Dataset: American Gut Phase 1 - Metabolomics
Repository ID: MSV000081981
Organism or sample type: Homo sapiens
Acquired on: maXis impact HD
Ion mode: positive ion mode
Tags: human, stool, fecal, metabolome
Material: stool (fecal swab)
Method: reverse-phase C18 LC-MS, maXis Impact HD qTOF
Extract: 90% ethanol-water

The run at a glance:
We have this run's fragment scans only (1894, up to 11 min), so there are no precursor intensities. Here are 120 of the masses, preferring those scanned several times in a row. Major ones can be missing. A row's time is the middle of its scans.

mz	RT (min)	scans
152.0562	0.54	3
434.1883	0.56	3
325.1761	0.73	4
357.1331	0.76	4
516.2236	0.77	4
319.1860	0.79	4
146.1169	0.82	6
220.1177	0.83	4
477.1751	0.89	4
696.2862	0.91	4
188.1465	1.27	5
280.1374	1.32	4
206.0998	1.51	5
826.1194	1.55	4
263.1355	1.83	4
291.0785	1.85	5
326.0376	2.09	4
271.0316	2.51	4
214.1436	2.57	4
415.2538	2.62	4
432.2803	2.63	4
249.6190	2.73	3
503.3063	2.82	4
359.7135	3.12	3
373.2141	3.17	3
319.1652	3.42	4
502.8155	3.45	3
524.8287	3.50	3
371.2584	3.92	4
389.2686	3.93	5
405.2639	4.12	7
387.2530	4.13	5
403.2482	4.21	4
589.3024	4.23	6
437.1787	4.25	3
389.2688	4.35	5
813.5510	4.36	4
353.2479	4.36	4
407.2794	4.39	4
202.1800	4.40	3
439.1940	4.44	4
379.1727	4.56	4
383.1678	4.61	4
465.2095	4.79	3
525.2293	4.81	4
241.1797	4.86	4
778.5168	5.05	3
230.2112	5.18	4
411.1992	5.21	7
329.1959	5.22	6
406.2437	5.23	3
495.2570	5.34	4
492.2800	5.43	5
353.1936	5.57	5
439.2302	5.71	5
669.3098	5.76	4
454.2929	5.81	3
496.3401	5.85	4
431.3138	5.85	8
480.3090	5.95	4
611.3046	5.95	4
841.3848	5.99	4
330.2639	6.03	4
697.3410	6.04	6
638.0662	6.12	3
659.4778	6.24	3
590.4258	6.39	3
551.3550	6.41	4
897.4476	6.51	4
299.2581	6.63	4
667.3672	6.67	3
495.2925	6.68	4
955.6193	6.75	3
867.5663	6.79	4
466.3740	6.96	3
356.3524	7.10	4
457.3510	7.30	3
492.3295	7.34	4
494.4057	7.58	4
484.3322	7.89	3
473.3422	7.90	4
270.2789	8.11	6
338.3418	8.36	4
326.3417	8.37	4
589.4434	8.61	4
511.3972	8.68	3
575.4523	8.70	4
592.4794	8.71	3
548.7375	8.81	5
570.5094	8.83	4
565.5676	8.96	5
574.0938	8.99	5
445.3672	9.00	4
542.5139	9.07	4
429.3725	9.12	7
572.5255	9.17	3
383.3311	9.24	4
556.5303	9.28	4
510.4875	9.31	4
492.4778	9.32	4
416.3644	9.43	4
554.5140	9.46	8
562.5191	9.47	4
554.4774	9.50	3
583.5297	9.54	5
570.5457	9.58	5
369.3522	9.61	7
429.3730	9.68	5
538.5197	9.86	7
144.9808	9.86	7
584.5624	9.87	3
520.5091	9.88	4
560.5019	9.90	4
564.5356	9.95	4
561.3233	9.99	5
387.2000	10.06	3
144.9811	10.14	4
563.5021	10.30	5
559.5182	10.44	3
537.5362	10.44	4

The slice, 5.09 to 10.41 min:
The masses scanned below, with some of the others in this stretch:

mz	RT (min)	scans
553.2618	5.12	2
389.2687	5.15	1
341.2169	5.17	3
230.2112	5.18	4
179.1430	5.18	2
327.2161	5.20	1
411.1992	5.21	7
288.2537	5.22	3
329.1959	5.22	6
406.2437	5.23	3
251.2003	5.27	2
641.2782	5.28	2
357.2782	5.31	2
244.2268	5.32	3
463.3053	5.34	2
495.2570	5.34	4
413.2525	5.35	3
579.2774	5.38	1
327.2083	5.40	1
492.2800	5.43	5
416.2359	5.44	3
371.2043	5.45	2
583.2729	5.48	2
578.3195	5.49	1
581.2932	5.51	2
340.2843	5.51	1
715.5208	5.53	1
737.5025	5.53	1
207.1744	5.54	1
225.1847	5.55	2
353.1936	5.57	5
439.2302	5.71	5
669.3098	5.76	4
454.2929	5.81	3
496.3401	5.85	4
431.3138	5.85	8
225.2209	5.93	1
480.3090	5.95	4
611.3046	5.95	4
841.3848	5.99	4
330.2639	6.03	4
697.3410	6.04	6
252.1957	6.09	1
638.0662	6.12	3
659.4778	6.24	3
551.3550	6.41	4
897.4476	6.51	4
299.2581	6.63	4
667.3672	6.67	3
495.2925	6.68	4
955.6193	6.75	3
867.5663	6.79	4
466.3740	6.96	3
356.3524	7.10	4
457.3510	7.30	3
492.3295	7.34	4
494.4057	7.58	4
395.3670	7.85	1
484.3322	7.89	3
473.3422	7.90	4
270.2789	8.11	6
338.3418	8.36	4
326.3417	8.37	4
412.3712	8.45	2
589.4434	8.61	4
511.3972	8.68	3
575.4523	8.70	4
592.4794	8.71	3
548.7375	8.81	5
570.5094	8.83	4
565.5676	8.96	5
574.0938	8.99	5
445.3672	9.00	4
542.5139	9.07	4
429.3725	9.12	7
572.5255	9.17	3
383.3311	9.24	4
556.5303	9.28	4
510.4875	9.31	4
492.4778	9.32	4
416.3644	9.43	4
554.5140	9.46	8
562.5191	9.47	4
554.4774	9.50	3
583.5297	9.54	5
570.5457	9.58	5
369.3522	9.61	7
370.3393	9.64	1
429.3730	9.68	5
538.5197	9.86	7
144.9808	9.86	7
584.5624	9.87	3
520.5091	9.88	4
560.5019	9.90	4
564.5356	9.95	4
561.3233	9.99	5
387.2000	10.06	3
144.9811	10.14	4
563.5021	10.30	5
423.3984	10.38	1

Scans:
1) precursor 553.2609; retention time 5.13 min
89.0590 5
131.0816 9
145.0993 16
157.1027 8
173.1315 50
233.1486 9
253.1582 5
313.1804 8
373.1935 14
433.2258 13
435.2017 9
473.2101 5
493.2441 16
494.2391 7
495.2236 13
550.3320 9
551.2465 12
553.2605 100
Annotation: Composition C26H42NaO11+; not identified further. A better scan would help confirm this.

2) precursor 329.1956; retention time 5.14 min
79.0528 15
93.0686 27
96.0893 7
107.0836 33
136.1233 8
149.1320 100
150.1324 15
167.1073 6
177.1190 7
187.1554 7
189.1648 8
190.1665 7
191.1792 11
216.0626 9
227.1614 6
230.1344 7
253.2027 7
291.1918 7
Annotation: Mass differences fit C6H12O6 to 149.1320. Tentative composition C17H29O6+.

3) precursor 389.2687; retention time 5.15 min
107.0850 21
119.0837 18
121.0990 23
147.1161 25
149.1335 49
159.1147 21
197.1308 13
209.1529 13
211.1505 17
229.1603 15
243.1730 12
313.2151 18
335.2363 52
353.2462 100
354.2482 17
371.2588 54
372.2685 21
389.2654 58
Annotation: Mass differences fit 2 H2O to 353.2462, 3 H2O to 335.2363. Assigned ions: 353.2462 C24H33O2+, 335.2363 C24H31O+, 313.2151 C21H29O2+, 209.1529 C13H21O2+, 147.1161 C11H15+, 107.0850 C8H11+. Composition C24H37O4+; not identified further.

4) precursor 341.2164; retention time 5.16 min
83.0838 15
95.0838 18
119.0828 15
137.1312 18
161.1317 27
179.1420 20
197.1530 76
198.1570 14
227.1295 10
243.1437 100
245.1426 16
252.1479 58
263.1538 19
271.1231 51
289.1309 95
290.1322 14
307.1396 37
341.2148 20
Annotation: Tentative composition C15H33O8+. This spectrum alone may not be enough to confirm it. Much of the strong signal is not assigned to this ion.

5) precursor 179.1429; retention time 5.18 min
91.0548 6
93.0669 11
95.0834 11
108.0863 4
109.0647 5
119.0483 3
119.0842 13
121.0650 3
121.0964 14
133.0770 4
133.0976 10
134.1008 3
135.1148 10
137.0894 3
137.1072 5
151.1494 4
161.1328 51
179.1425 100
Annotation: Mass differences fit H2O to 161.1328. Composition C12H19O+; not identified further. A better scan would help confirm this.
Structure candidates for C12H18O [M+H]+, most likely first:
  1-(2-methyl-5-propan-2-ylcyclohexa-2,4-dien-1-yl)ethanone, CC(=O)C1CC(C(C)C)=CC=C1C, p=0.06
  6,6-dimethyl-10-methylidene-1-oxaspiro[4.5]dec-3-ene, C=C1CCCC(C)(C)C12C=CCO2, p=0.03
  Geijerone, C=CC1(C)CCC(=O)CC1C(=C)C, p=0.03
  something else, p=0.88

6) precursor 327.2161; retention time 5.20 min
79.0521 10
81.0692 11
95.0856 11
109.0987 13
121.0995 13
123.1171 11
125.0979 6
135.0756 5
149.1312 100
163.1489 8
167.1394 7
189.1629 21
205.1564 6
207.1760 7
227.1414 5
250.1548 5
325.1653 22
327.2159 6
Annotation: Tentative composition C18H31O5+.

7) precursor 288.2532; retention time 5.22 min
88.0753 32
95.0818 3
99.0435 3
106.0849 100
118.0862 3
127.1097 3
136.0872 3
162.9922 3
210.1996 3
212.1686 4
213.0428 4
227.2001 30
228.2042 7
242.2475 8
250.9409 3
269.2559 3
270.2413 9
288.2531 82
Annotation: [M+H]+ of C16H33NO3; a weak lead is Lauryl diethanolamide, CCCCCCCCCCCC(=O)N(CCO)CCO or something close to it. A better scan would help confirm this.
Structure candidates for C16H33NO3 [M+H]+, most likely first:
  Lauryl diethanolamide, CCCCCCCCCCCC(=O)N(CCO)CCO, p=0.39
  something else, p=0.61

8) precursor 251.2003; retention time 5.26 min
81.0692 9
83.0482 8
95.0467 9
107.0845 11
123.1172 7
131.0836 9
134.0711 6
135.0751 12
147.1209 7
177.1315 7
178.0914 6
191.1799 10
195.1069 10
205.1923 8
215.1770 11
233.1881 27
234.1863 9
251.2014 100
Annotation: Mass differences fit H2O to 233.1881. By mass alone: 81.0692 C6H9+.

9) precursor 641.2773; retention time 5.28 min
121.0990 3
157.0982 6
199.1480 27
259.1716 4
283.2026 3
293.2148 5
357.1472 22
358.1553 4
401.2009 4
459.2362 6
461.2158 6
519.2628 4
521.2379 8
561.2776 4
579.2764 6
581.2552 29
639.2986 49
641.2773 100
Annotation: Mass differences fit C2H4O2 to 581.2552. Tentative composition C29H46NaO14+. A better scan would help confirm this.

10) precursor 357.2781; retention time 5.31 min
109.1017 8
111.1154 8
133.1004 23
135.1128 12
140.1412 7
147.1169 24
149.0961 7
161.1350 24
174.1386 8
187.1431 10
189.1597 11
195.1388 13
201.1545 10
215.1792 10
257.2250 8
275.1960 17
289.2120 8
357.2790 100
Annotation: By mass alone: 149.0961 C10H13O+, 135.1128 C5H15N2O2+, 133.1004 C10H13+.

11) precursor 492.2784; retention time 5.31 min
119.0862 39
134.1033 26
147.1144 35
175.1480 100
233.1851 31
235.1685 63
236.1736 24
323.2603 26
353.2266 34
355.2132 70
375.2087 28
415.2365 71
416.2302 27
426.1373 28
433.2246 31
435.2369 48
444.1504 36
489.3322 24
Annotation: Tentative composition C23H42NO10+. A better scan would help confirm this.

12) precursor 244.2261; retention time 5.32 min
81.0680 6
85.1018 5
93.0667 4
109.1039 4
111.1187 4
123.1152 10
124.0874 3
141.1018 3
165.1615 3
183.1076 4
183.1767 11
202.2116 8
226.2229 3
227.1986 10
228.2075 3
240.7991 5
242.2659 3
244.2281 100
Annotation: Mass differences fit NH3 to 227.1986.

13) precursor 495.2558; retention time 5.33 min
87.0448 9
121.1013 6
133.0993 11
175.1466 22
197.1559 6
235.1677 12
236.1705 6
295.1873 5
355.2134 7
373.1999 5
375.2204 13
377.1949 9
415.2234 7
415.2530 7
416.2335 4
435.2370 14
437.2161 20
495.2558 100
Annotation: Tentative composition C24H40NaO9+.

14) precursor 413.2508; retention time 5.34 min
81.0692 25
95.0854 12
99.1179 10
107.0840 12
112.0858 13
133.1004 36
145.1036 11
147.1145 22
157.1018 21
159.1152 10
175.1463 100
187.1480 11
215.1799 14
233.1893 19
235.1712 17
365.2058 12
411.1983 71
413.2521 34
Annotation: By mass alone: 133.1004 C10H13+, 95.0854 C7H11+, 81.0692 C6H9+.

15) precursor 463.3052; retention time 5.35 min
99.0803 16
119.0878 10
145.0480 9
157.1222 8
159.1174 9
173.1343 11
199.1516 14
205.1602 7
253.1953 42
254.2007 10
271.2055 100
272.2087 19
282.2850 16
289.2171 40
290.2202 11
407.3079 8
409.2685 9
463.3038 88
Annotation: Composition C27H43O6+; not identified further.

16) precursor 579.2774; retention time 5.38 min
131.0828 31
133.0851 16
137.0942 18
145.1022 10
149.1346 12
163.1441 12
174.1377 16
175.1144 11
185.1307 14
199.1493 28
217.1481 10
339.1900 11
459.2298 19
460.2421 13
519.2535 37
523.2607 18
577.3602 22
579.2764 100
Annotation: Mass differences fit C2H4O2 to 519.2535. Tentative composition C28H44NaO11+. A better scan would help confirm this.

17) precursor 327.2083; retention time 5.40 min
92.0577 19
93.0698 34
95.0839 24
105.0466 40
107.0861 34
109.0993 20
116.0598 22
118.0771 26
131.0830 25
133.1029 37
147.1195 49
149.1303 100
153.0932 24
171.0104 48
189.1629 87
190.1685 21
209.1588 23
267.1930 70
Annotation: By mass alone: 93.0698 C7H9+.

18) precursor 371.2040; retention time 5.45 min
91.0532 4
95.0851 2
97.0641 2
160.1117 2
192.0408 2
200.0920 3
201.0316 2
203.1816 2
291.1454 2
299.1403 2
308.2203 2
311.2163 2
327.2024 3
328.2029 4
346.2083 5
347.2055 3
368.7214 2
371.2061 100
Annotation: By mass alone: 160.1117 C11H14N+, 97.0641 C6H9O+, 95.0851 C7H11+.

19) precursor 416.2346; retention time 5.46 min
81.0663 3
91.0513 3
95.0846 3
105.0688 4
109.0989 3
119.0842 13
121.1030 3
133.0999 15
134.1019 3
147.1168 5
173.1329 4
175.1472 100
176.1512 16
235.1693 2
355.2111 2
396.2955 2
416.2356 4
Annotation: Peaks explained: 175.1472 C13H19+, 147.1168 C11H15+, 133.0999 C10H13+, 119.0842 C9H11+. [M+H]+ of C23H33N3O2S; best candidate, uncertain: Cc1cc(C(C)(C)C)cc(C)c1CN1CCN(c2ccc(S(N)(=O)=O)cc2)CC1.
Structure candidates for C23H33N3O2S [M+H]+, most likely first:
  Cc1cc(C(C)(C)C)cc(C)c1CN1CCN(c2ccc(S(N)(=O)=O)cc2)CC1, p=0.51
  something else, p=0.49

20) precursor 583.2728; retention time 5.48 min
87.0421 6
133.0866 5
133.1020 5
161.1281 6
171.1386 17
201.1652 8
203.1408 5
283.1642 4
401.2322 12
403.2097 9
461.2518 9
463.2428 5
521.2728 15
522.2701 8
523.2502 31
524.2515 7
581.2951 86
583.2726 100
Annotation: Mass differences fit C2H4O2 to 523.2502, C6H12O6 to 403.2097. Tentative composition C27H44NaO12+. A better scan would help confirm this.

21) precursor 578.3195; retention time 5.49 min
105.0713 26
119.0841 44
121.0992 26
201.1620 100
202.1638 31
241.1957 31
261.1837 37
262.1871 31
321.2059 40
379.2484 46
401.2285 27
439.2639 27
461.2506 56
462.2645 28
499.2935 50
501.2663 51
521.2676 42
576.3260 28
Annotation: Tentative composition C27H48NO12+. A better scan would help confirm this.

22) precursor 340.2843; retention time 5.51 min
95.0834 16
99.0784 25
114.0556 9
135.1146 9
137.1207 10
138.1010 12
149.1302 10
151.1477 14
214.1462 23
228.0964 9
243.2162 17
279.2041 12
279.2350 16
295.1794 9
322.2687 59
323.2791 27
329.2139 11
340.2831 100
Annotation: Composition C20H38NO3+; not identified further.

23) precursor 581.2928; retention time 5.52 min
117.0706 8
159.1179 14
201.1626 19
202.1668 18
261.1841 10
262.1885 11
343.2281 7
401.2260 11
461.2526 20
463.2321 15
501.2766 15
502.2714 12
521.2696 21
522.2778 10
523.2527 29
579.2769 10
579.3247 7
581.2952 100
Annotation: Mass differences fit C2H4O2 to 521.2696.

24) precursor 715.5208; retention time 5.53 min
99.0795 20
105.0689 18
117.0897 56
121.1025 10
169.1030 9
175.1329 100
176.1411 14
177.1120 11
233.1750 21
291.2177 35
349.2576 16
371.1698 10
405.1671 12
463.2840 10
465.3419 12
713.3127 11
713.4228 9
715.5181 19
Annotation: Peaks explained: 175.1329 C9H19O3+, 117.0897 C6H13O2+, 105.0689 C8H9+, 99.0795 C6H11O+. Likely PPG (12), CC(O)COC(C)COC(C)COC(C)COC(C)COC(C)COC(C)COC(C)COC(C)COC(C)COC(C)COC(C)CO (C36H74O13, [M+H]+).
Structure candidates for C36H74O13 [M+H]+, most likely first:
  PPG (12), CC(O)COC(C)COC(C)COC(C)COC(C)COC(C)COC(C)COC(C)COC(C)COC(C)COC(C)COC(C)CO, p=0.83
  something else, p=0.17

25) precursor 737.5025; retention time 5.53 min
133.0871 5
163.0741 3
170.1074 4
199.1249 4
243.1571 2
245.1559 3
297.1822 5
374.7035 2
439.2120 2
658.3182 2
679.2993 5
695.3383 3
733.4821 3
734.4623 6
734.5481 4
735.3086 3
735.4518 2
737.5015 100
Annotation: Appears at about the same time as scan 24, and together they fit one molecule, C36H74O13, as [M+H]+ there and [M+Na]+ here. That would make the ion C36H74NaO13+.

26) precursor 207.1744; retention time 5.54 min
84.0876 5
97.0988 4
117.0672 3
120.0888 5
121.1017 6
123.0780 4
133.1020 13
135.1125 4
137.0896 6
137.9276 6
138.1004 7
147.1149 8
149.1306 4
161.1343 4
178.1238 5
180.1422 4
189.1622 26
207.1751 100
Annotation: Mass differences fit H2O to 189.1622. Composition C14H23O+; not identified further.

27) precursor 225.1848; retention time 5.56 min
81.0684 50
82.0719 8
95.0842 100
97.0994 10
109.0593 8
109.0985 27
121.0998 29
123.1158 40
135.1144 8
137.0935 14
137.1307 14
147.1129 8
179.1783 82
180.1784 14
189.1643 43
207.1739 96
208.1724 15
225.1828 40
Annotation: Mass differences fit H2O to 207.1739, CH2O2 to 179.1783. Composition C14H25O2+; not identified further. A better scan would help confirm this.

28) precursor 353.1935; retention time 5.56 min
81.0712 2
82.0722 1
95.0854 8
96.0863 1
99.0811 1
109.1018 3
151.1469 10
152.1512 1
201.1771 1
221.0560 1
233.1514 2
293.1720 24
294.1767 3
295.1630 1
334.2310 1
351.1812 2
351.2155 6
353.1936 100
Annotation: Mass differences fit C2H4O2 to 293.1720. Composition C17H30NaO6+; not identified further. A better scan would help confirm this.

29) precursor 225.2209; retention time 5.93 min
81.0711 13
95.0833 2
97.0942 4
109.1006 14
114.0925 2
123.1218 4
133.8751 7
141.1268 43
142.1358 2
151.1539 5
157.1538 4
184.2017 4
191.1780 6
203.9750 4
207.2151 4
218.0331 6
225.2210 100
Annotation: Peaks explained: 141.1268 C9H17O+, 109.1006 C8H13+. Tentative composition C15H29O+.
Structure candidates for C15H28O [M+H]+, most likely first:
  3,7,11-trimethyldodeca-6,10-dien-3-ol, CCC(C)(O)CCC=C(C)CCC=C(C)C, p=0.10
  pentadec-14-en-2-one, C=CCCCCCCCCCCCC(C)=O, p=0.07
  Pentadec-8-en-2-one, CCCCCCC=CCCCCCC(C)=O, p=0.06
  something else, p=0.77

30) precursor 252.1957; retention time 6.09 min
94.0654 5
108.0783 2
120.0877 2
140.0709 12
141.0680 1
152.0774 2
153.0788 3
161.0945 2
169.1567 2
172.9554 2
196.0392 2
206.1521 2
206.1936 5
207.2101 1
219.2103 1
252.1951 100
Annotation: Mass differences fit C2H6O to 206.1521. Assigned ions: 140.0709 C7H10NO2+, 94.0654 C6H8N+. Composition C15H26NO2+; not identified further.

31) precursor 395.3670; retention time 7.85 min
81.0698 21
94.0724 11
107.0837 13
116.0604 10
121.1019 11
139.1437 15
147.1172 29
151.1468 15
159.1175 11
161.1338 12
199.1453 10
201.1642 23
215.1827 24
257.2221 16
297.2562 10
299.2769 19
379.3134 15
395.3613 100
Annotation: By mass alone: 81.0698 C6H9+.

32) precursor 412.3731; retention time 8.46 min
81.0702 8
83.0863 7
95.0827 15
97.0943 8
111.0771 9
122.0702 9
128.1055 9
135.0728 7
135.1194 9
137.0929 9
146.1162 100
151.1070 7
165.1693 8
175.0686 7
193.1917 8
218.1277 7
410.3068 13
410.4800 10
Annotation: By mass alone: 151.1070 C5H15N2O3+, 122.0702 C6H8N3+, 81.0702 C6H9+.

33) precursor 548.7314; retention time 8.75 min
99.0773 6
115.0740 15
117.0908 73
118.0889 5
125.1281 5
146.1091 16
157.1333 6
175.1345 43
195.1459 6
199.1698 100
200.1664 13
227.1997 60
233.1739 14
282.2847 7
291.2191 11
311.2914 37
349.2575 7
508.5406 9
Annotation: By mass alone: 157.1333 C8H17N2O+, 117.0908 C6H13O2+.

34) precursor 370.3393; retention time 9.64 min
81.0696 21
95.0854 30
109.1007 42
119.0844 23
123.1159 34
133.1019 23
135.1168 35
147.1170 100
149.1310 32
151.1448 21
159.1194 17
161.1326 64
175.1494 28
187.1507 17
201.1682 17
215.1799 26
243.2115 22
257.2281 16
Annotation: By mass alone: 135.1168 C10H15+, 123.1159 C9H15+, 109.1007 C8H13+, 95.0854 C7H11+, 81.0696 C6H9+.

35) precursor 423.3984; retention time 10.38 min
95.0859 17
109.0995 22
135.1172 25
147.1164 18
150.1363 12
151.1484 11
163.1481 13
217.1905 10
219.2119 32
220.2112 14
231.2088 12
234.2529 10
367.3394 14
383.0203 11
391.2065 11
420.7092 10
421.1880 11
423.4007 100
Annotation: By mass alone: 163.1481 C12H19+, 147.1164 C11H15+.

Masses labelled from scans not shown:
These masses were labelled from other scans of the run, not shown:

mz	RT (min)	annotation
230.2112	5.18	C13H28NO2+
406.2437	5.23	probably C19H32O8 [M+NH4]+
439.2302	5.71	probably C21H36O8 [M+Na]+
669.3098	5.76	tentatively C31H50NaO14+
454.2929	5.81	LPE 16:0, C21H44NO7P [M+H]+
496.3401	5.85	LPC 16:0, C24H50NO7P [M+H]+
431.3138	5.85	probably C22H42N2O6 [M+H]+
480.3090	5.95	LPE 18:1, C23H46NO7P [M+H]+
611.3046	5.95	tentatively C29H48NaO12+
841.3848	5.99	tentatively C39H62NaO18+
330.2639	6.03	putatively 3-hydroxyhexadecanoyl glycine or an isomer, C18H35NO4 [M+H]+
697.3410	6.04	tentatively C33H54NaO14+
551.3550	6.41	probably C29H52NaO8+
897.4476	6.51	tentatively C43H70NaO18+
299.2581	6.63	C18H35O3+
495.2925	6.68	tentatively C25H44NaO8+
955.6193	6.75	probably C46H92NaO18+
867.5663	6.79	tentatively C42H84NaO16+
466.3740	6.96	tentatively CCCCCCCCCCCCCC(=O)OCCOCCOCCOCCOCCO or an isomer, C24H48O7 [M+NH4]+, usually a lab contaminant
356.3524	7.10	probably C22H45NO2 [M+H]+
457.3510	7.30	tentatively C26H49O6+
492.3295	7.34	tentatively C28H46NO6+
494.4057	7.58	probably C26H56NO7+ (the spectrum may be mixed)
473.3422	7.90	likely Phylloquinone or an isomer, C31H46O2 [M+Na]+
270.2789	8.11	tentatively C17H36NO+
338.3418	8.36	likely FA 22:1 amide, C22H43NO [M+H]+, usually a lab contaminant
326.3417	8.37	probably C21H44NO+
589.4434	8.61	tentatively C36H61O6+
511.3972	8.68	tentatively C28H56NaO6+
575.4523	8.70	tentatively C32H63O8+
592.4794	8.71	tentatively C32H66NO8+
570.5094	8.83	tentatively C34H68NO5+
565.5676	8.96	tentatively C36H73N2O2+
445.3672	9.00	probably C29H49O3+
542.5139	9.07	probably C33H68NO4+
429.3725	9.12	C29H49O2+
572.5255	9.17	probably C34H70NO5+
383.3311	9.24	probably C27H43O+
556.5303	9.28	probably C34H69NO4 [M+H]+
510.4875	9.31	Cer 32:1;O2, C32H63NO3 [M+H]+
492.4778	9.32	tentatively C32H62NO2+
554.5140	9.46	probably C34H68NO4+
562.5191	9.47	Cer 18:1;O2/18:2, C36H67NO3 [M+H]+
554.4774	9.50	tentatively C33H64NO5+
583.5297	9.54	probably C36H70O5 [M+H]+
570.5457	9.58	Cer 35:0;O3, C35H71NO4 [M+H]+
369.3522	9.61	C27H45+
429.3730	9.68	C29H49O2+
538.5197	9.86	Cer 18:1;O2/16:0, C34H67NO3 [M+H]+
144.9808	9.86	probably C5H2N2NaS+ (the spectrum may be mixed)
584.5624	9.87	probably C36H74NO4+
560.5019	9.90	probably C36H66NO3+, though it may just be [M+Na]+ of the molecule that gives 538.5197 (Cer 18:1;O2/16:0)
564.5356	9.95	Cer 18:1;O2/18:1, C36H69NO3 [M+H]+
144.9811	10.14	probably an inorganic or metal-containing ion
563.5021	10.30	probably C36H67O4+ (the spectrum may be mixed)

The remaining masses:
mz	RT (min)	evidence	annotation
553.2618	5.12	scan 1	probably C26H42NaO11+
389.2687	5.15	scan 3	probably C24H37O4+
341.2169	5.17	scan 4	tentatively C15H33O8+ (the spectrum may be mixed)
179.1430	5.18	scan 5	probably C12H19O+
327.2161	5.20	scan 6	tentatively C18H31O5+
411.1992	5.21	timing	probably [M+Na]+ of the molecule that gives 406.2437 (C19H32O8)
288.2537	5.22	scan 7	tentatively Lauryl diethanolamide or an isomer, C16H33NO3 [M+H]+, usually a lab contaminant
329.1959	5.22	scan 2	tentatively C17H29O6+
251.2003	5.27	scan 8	unknown
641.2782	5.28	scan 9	tentatively C29H46NaO14+
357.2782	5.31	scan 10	unknown
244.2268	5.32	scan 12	unknown
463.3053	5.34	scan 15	probably C27H43O6+
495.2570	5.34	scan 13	tentatively C24H40NaO9+
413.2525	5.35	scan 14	unknown
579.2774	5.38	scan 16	tentatively C28H44NaO11+
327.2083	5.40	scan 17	unknown
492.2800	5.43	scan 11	tentatively C23H42NO10+
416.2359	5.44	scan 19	tentatively Cc1cc(C(C)(C)C)cc(C)c1CN1CCN(c2ccc(S(N)(=O)=O)cc2)CC1, C23H33N3O2S [M+H]+
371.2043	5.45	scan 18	unknown
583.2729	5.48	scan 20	tentatively C27H44NaO12+
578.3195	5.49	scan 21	tentatively C27H48NO12+
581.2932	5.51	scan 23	unknown
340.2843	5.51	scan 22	probably C20H38NO3+
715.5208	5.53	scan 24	likely PPG (12), C36H74O13 [M+H]+, usually a lab contaminant
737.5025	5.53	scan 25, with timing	probably [M+Na]+ of the molecule that gives 715.5208 (likely PPG (12)), usually a lab contaminant
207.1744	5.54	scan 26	probably C14H23O+
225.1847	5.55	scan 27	probably C14H25O2+
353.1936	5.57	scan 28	probably C17H30NaO6+
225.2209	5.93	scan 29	tentatively C15H29O+
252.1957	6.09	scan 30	probably C15H26NO2+
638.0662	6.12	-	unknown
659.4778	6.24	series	likely a PEG-type polymer or detergent, in a series 44.026 Da apart in neutral mass
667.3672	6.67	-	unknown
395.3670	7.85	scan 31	unknown
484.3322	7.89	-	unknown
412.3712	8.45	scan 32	unknown
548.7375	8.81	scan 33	unknown
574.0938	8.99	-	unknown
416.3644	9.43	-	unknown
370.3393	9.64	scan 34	unknown
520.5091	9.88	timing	probably [M+H-H2O]+ of the molecule that gives 538.5197 (Cer 18:1;O2/16:0)
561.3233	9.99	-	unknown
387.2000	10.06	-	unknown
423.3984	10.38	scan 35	unknown

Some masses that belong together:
- At 5.23 min, 2 masses probably come from one molecule, C19H32O8: 406.2437 [M+NH4]+ and 411.1992 [M+Na]+.
- At 5.53 min, 2 masses probably come from one molecule, likely PPG (12) (C36H74O13), usually a lab contaminant: 715.5208 [M+H]+ and 737.5025 [M+Na]+.
- At 9.86 min, 2 masses probably come from one molecule, Cer 18:1;O2/16:0 (C34H67NO3): 538.5197 [M+H]+ and 520.5091 [M+H-H2O]+.